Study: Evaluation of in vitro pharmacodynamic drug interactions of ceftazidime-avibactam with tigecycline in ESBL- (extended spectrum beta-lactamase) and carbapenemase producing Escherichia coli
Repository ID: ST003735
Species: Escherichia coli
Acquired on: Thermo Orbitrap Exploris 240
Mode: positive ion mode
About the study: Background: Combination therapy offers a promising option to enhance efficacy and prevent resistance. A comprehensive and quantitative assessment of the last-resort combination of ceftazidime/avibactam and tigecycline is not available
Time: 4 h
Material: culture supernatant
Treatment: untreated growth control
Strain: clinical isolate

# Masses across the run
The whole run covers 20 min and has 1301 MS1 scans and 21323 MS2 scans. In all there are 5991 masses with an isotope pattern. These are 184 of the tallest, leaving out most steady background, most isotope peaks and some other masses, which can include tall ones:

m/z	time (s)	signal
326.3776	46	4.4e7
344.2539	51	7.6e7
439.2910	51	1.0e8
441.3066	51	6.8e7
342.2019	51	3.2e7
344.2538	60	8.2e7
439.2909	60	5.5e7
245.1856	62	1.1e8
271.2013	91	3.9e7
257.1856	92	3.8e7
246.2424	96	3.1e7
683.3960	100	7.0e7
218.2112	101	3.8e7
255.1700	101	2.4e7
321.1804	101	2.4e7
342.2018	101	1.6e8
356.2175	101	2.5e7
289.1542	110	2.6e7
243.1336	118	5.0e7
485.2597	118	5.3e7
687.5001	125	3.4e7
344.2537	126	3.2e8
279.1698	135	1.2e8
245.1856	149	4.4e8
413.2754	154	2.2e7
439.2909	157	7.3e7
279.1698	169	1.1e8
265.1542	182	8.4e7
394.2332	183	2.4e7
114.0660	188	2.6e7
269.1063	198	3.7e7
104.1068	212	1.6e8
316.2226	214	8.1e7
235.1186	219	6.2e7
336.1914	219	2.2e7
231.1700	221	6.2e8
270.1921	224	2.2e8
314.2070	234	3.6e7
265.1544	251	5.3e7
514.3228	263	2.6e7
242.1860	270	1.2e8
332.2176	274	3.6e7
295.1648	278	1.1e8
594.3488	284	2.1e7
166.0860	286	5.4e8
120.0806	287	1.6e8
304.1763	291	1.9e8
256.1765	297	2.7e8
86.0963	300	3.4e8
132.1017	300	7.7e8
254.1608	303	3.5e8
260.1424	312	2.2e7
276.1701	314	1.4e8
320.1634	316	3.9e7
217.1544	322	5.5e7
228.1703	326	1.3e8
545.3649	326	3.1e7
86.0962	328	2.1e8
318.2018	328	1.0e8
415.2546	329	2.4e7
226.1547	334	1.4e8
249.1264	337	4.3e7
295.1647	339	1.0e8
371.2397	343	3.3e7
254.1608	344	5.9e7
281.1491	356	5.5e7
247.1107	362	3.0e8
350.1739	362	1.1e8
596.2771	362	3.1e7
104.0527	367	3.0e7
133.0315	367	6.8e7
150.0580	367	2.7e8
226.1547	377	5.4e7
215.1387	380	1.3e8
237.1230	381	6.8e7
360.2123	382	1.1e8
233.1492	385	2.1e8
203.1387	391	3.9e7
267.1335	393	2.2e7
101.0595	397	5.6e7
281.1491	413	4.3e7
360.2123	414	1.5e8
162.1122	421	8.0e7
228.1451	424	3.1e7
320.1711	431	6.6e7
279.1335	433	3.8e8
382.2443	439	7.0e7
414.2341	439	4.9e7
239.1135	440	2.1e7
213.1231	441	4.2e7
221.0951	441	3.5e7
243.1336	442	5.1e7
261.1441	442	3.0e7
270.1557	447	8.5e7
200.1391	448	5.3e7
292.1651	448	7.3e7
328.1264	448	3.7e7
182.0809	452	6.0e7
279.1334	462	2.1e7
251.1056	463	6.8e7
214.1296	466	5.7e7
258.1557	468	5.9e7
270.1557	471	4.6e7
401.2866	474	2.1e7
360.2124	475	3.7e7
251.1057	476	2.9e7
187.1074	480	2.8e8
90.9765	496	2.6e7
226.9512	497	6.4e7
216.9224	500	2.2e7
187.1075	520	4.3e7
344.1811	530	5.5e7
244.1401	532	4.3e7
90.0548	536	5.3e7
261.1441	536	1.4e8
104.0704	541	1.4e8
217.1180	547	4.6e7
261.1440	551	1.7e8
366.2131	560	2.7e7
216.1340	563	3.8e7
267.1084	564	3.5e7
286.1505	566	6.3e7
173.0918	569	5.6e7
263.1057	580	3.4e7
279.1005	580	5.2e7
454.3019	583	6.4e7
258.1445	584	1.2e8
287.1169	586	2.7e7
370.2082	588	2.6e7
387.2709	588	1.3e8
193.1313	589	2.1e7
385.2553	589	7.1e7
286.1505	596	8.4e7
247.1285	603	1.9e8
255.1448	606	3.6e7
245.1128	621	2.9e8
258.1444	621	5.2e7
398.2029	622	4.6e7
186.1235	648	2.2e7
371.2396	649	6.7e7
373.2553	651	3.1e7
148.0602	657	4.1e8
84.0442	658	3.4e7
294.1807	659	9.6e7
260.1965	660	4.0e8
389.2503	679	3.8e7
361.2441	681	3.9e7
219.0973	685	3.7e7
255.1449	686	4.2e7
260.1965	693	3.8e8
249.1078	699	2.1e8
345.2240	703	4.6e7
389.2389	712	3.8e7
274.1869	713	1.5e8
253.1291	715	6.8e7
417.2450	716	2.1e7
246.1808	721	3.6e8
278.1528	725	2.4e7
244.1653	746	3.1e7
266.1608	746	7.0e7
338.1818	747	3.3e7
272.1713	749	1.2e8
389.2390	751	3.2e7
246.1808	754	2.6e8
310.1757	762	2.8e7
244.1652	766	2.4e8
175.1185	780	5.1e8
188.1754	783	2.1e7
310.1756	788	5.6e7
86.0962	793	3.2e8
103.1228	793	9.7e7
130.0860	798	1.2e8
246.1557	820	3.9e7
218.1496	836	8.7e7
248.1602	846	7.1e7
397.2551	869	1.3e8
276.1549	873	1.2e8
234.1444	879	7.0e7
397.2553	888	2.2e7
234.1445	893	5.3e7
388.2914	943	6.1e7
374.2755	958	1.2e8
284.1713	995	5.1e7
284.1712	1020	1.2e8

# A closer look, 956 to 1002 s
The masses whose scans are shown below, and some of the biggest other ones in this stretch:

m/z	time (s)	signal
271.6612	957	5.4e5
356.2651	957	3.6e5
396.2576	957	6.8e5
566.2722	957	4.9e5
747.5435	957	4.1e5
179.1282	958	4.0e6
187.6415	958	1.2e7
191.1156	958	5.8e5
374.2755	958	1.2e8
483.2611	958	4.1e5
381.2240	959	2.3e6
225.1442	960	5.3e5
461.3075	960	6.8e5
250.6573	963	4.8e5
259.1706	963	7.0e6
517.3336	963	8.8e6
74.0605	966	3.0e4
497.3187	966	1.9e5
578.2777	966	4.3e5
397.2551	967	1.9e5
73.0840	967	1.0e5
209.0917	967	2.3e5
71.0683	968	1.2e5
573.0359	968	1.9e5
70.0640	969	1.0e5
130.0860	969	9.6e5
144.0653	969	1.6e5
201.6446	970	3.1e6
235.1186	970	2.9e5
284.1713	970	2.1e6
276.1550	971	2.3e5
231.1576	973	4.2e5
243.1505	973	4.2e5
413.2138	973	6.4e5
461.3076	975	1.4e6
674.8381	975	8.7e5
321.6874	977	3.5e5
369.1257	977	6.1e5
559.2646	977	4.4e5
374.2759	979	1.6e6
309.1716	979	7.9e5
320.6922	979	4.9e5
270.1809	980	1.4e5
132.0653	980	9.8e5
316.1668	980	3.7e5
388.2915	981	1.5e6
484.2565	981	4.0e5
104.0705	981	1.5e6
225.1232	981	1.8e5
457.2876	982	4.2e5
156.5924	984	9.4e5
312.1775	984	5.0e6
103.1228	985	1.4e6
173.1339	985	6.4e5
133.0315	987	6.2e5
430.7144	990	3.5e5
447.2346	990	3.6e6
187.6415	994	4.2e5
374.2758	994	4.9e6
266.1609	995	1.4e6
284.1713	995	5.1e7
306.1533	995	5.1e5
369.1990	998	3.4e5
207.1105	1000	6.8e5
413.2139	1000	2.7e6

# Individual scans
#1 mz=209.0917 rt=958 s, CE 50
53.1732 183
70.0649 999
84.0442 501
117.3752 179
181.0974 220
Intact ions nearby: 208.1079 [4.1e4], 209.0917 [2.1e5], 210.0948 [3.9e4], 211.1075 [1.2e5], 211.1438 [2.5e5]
Composition C10H13N2O3+; not identified further. Class: Carboxylic acids and derivatives.
Ranked candidates:
  1,7-diazatricyclo[7.3.0.03,7]dodecane-2,6,8-trione, O=C1C2CCC(=O)N2C(=O)C2CCCN12 as [M+H]+ 0.21
  Cyclo(Pro-Glu), O=C(O)CCC1NC(=O)C2CCCN2C1=O as [M+H-H2O]+ 0.10
  PyroGlu-Pro, O=C1CCC(C(=O)N2CCCC2C(=O)O)N1 as [M+H-H2O]+ 0.06
  none of these 0.63
Assigned peaks:
  70.0649 = C4H8N+
  84.0442 = C4H6NO+
  181.0974 = C9H13N2O2+

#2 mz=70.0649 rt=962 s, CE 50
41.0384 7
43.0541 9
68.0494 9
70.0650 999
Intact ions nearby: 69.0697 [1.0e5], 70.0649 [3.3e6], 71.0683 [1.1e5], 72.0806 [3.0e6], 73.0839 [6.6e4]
Composition C4H8N+; not identified further. Possibly formed in the source.
Assigned peaks:
  41.0384 = C3H5+
  43.0541 = C3H7+
  70.0650 = precursor

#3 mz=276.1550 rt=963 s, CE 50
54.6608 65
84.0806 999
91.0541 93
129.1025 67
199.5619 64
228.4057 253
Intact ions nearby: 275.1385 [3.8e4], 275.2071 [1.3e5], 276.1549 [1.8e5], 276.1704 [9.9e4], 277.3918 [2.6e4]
C11H22N3O5+; most likely C11H21N3O5 as [M+H]+. No structure assigned. Class: Carboxylic acids and derivatives.
Ranked candidates for C11H21N3O5 [M+H]+:
  lysylglutamic acid, NCCCCC(N)C(=O)NC(CCC(=O)O)C(=O)O 0.15
  gamma-Glutamyllysine, NCCCCC(NC(=O)CCC(N)C(=O)O)C(=O)O 0.05
  none of these 0.80
Assigned peaks:
  84.0806 = C5H10N+
  91.0541 = C7H7+
  129.1025 = C6H13N2O+

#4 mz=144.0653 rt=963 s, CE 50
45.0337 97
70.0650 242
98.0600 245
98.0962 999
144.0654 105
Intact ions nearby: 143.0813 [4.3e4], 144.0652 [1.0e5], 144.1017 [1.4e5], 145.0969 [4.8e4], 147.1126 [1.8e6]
C6H10NO3+; most likely C6H9NO3 as [M+H]+. No structure assigned. Some main peaks are unassigned, so the spectrum may be mixed. The spectrum may be mixed.

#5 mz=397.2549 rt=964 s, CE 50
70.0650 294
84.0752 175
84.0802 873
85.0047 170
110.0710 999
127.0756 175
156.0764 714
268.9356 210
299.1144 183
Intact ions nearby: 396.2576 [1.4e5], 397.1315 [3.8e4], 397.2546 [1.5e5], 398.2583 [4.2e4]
Tentatively leucylhistidyllysine, CC(C)CC(N)C(=O)NC(Cc1cnc[nH]1)C(=O)NC(CCCCN)C(=O)O or a related isomer (C18H32N6O4, [M+H]+).
Assigned peaks:
  70.0650 = C4H8N+
  84.0802 = C5H10N+
  110.0710 = C5H8N3+
  127.0756 = C7H11O2+
  156.0764 = C6H10N3O2+

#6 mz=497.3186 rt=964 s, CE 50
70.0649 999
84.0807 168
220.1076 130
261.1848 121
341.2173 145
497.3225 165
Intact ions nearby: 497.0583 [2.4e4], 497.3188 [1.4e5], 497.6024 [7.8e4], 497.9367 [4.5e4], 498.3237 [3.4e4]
Tentatively NCCCCC(NC(=O)C1CCCN1C(=O)C(N)CCCN=C(N)N)C(=O)N1CCCC1C(=O)O or a related isomer (C22H40N8O5, [M+H]+). This scan alone may not settle the call.
Ranked candidates for C22H40N8O5 [M+H]+:
  NCCCCC(NC(=O)C1CCCN1C(=O)C(N)CCCN=C(N)N)C(=O)N1CCCC1C(=O)O 0.27
  Postin, N=C(N)NCCCC(NC(=O)C(CCCCN)NC(=O)C1CCCN1C(=O)C1CCCN1)C(=O)O 0.05
  none of these 0.68
Assigned peaks:
  70.0649 = C4H8N+
  84.0807 = C5H10N+
  220.1076 = C11H14N3O2+
  341.2173 = C16H29N4O4+
  497.3225 = precursor

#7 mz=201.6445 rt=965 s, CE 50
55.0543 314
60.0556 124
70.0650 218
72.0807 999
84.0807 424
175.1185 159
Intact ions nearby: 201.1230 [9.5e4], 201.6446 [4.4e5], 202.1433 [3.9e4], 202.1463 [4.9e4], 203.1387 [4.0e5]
Unassigned.

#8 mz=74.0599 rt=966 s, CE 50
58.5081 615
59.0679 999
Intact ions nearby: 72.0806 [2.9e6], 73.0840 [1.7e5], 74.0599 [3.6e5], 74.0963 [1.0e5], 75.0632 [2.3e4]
Composition C3H8NO+; not identified further. This scan alone may not settle the call. Some main peaks are unassigned, so the spectrum may be mixed.

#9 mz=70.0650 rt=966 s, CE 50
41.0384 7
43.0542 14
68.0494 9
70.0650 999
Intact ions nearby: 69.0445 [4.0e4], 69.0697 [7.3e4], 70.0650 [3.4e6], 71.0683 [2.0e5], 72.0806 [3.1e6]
Composition C4H8N+; not identified further.
Assigned peaks:
  41.0384 = C3H5+
  43.0542 = C3H7+
  70.0650 = precursor

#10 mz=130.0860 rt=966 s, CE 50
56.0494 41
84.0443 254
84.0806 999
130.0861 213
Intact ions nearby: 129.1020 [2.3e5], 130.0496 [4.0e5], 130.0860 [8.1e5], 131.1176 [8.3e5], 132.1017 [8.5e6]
Tentatively Pipecolic acid, O=C(O)C1CCCCN1 (C6H11NO2, [M+H]+). Class: Carboxylic acids and derivatives.
Ranked candidates for C6H11NO2 [M+H]+:
  Pipecolic acid, O=C(O)C1CCCCN1 0.70
  none of these 0.30
Assigned peaks:
  56.0494 = C3H6N+
  84.0443 = C4H6NO+
  84.0806 = C5H10N+
  130.0861 = precursor

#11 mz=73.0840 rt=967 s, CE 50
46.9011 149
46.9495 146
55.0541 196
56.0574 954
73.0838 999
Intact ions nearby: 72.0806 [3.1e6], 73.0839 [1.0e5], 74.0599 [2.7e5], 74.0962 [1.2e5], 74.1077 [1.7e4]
Composition C4H10N+; not identified further. The selected precursor is its M+1 isotope peak.

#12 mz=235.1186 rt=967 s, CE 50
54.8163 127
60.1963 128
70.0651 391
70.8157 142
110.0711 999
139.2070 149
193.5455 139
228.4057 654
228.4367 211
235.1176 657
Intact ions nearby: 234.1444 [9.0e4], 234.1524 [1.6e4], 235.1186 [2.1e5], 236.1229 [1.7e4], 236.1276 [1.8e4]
[M+H]+ of C11H14N4O2, probably Cyclo(his-pro), O=C1C(Cc2cnc[nH]2)N=C(O)C2CCCN12.

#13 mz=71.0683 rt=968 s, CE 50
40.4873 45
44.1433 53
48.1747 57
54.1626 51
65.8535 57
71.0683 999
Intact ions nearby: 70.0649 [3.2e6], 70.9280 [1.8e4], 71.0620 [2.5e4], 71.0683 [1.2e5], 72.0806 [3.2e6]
Composition C4H8N+; not identified further. The selected precursor is its M+1 isotope peak.

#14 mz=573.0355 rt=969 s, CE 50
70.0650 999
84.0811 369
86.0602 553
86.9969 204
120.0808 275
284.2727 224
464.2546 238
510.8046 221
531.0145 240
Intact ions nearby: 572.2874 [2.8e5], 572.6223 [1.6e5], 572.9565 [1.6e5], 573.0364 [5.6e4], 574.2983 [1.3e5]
Small ions: 120.0808 C8H10N+, 86.0602 C4H8NO+, 84.0811 C5H10N+, 70.0650 C4H8N+. The spectrum may be mixed.

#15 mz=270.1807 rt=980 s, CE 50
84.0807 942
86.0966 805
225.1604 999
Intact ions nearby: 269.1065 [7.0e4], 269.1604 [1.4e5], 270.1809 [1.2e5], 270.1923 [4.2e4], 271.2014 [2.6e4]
Composition C13H24N3O3+; not identified further. Class: Carboxylic acids and derivatives. This scan alone may not settle the call.
Assigned peaks:
  84.0807 = C5H10N+
  86.0966 = C5H12N+
  225.1604 = C12H21N2O2+

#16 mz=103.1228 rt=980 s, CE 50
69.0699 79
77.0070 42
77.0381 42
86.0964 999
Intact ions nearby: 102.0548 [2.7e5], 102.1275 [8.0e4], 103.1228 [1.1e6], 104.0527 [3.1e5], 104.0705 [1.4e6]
[M+H]+ of C5H14N2, probably Cadaverine, NCCCCCN. Class: Organonitrogen compounds.
Ranked candidates for C5H14N2 [M+H]+:
  Cadaverine, NCCCCCN 0.86
  none of these 0.14
Assigned peaks:
  86.0964 = C5H12N+

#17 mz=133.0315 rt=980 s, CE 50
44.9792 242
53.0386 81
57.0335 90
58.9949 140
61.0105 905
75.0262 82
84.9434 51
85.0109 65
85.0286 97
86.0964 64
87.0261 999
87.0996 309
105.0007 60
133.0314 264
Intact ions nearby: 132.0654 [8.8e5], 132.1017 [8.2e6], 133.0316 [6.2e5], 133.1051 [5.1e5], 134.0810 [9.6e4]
C5H9O2S+; most likely C5H8O2S as [M+H]+. No structure assigned. The spectrum may be mixed.
Ranked candidates for C5H8O2S [M+H]+:
  3-methylsulfanyloxolan-2-one, CSC1CCOC1=O 0.19
  none of these 0.81
Assigned peaks:
  44.9792 = CHS+
  53.0386 = C4H5+
  57.0335 = C3H5O+
  58.9949 = C2H3S+
  61.0105 = C2H5S+
  75.0262 = C3H7S+
  85.0109 = C4H5S+
  85.0286 = C4H5O2+
  87.0261 = C4H7S+
  105.0007 = C3H5O2S+
  133.0314 = precursor

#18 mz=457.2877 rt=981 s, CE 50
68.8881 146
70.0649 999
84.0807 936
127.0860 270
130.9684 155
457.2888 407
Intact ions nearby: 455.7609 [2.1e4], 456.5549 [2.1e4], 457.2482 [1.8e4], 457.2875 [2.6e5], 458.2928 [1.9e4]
Best ion formula, uncertain: C19H37N8O5+.
Assigned peaks:
  70.0649 = C4H8N+
  84.0807 = C5H10N+
  127.0860 = C6H11N2O+
  457.2888 = precursor

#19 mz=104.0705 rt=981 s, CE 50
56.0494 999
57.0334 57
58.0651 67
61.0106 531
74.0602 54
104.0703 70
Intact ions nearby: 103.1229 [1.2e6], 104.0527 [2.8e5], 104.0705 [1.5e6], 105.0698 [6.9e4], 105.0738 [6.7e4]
C4H10NO2+; most likely C4H9NO2 as [M+H]+. No structure assigned.
Ranked candidates for C4H9NO2 [M+H]+:
  (3-aminooxetan-3-yl)methanol, NC1(CO)COC1 0.11
  none of these 0.89
Assigned peaks:
  56.0494 = C3H6N+
  57.0334 = C3H5O+
  58.0651 = C3H8N+
  74.0602 = C3H8NO+
  104.0703 = precursor

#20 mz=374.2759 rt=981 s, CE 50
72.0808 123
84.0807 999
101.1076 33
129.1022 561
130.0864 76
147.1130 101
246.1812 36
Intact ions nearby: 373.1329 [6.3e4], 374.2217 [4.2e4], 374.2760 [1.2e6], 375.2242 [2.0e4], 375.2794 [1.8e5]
Tentatively lysylvalyllysine, CC(C)C(NC(=O)C(N)CCCCN)C(=O)NC(CCCCN)C(=O)O or a related isomer (C17H35N5O4, [M+H]+). Class: Polypeptides.
Assigned peaks:
  72.0808 = C4H10N+
  84.0807 = C5H10N+
  129.1022 = C6H13N2O+
  130.0864 = C6H12NO2+
  147.1130 = C6H15N2O2+

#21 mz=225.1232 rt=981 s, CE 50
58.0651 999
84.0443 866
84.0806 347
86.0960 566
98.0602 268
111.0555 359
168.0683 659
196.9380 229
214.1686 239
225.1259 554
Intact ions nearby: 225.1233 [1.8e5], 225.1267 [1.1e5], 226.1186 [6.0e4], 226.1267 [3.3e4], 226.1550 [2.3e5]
Small ions: 111.0555 C5H7N2O+, 98.0602 C5H8NO+, 86.0960 C5H12N+, 84.0806 C5H10N+, 84.0443 C4H6NO+, 58.0651 C3H8N+.

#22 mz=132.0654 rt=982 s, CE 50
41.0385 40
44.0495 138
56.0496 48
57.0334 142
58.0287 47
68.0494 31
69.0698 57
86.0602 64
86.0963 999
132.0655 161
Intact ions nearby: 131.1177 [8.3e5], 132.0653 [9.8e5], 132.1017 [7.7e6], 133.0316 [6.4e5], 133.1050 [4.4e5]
Composition C5H10NO3+; not identified further. Some main peaks are unassigned, so the spectrum may be mixed. The spectrum may be mixed.

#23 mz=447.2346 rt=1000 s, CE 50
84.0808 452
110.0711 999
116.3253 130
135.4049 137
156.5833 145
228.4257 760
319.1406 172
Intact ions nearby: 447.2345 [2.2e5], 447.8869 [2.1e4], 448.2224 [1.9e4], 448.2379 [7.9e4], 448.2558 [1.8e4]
Best ion formula, uncertain: C21H31N6O5+. This scan alone may not settle the call.
Ranked candidates for C21H30N6O5 [M+H]+:
  NCCCCC(NC(=O)C(N)Cc1cnc[nH]1)C(=O)NC(Cc1ccc(O)cc1)C(=O)O 0.06
  NCCCCC(N)C(=O)NC(Cc1cnc[nH]1)C(=O)NC(Cc1ccc(O)cc1)C(=O)O 0.04
  none of these 0.90
Assigned peaks:
  84.0808 = C5H10N+
  110.0711 = C5H8N3+
  319.1406 = C15H19N4O4+

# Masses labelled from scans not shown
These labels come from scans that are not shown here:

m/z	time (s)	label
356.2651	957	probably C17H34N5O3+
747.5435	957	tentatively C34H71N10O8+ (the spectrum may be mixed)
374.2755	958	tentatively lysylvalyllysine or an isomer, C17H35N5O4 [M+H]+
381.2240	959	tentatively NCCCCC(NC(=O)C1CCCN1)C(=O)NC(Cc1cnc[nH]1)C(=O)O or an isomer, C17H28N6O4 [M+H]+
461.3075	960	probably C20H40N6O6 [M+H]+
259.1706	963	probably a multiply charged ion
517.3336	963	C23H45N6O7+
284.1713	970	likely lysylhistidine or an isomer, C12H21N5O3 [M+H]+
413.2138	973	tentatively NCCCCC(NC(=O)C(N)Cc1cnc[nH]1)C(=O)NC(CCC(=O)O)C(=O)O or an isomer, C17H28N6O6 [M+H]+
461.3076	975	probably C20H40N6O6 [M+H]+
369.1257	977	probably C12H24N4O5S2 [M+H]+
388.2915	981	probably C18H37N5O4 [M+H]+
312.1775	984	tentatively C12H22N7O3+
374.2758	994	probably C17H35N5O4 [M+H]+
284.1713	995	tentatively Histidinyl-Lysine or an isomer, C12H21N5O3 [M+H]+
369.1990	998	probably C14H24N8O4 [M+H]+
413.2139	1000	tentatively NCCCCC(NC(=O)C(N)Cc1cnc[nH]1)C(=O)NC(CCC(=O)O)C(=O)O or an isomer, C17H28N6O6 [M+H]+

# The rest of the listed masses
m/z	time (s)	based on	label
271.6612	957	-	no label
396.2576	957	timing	probably [M+Na]+ of the molecule that gives 374.2755 (tentatively lysylvalyllysine or an isomer)
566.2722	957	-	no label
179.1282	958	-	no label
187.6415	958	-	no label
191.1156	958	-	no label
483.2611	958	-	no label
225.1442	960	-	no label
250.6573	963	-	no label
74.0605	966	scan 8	probably C3H8NO+ (the spectrum may be mixed)
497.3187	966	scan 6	tentatively NCCCCC(NC(=O)C1CCCN1C(=O)C(N)CCCN=C(N)N)C(=O)N1CCCC1C(=O)O or an isomer, C22H40N8O5 [M+H]+
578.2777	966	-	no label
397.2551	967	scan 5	tentatively leucylhistidyllysine or an isomer, C18H32N6O4 [M+H]+
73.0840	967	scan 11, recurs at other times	perhaps an isotope peak of C4H10N+ (perhaps background, or a peak's tail)
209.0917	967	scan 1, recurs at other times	C10H13N2O3+ (perhaps background, or a peak's tail)
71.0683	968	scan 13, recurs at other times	perhaps an isotope peak of C4H8N+ (perhaps background, or a peak's tail)
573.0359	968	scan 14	no label
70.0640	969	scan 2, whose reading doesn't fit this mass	no label
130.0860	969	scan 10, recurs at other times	tentatively Pipecolic acid, C6H11NO2 [M+H]+ (perhaps background, or a peak's tail)
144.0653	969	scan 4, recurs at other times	probably C6H9NO3 [M+H]+ (the spectrum may be mixed) (perhaps background, or a peak's tail)
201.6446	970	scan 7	no label
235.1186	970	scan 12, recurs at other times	likely Cyclo(his-pro), C11H14N4O2 [M+H]+ (perhaps background, or a peak's tail)
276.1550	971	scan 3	probably C11H21N3O5 [M+H]+
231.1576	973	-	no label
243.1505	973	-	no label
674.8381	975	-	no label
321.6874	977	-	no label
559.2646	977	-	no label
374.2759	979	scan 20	tentatively lysylvalyllysine or an isomer, C17H35N5O4 [M+H]+
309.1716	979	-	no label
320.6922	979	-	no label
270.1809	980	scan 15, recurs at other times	probably C13H24N3O3+ (perhaps background, or a peak's tail)
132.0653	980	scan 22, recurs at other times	probably C5H10NO3+ (the spectrum may be mixed) (perhaps background, or a peak's tail)
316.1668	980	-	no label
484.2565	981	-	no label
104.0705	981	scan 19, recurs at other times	probably C4H9NO2 [M+H]+ (perhaps background, or a peak's tail)
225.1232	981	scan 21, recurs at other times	no label (perhaps background, or a peak's tail)
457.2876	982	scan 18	tentatively C19H37N8O5+
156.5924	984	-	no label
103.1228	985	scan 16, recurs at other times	likely Cadaverine, C5H14N2 [M+H]+ (perhaps background, or a peak's tail)
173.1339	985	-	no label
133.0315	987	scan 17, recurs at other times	probably C5H8O2S [M+H]+ (the spectrum may be mixed) (perhaps background, or a peak's tail)
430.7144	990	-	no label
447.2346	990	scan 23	tentatively C21H31N6O5+
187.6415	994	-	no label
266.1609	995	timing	probably [M+H-H2O]+ of the molecule that gives 284.1713 (tentatively Histidinyl-Lysine or an isomer)
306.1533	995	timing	probably [M+Na]+ of the molecule that gives 284.1713 (tentatively Histidinyl-Lysine or an isomer)
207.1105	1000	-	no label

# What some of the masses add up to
- At 958 s, 2 masses probably come from one molecule, tentatively lysylvalyllysine or an isomer (C17H35N5O4): 374.2755 [M+H]+ and 396.2576 [M+Na]+.
- At 995 s, 3 masses probably come from one molecule, tentatively Histidinyl-Lysine or an isomer (C12H21N5O3): 284.1713 [M+H]+, 306.1533 [M+Na]+ and 266.1609 [M+H-H2O]+.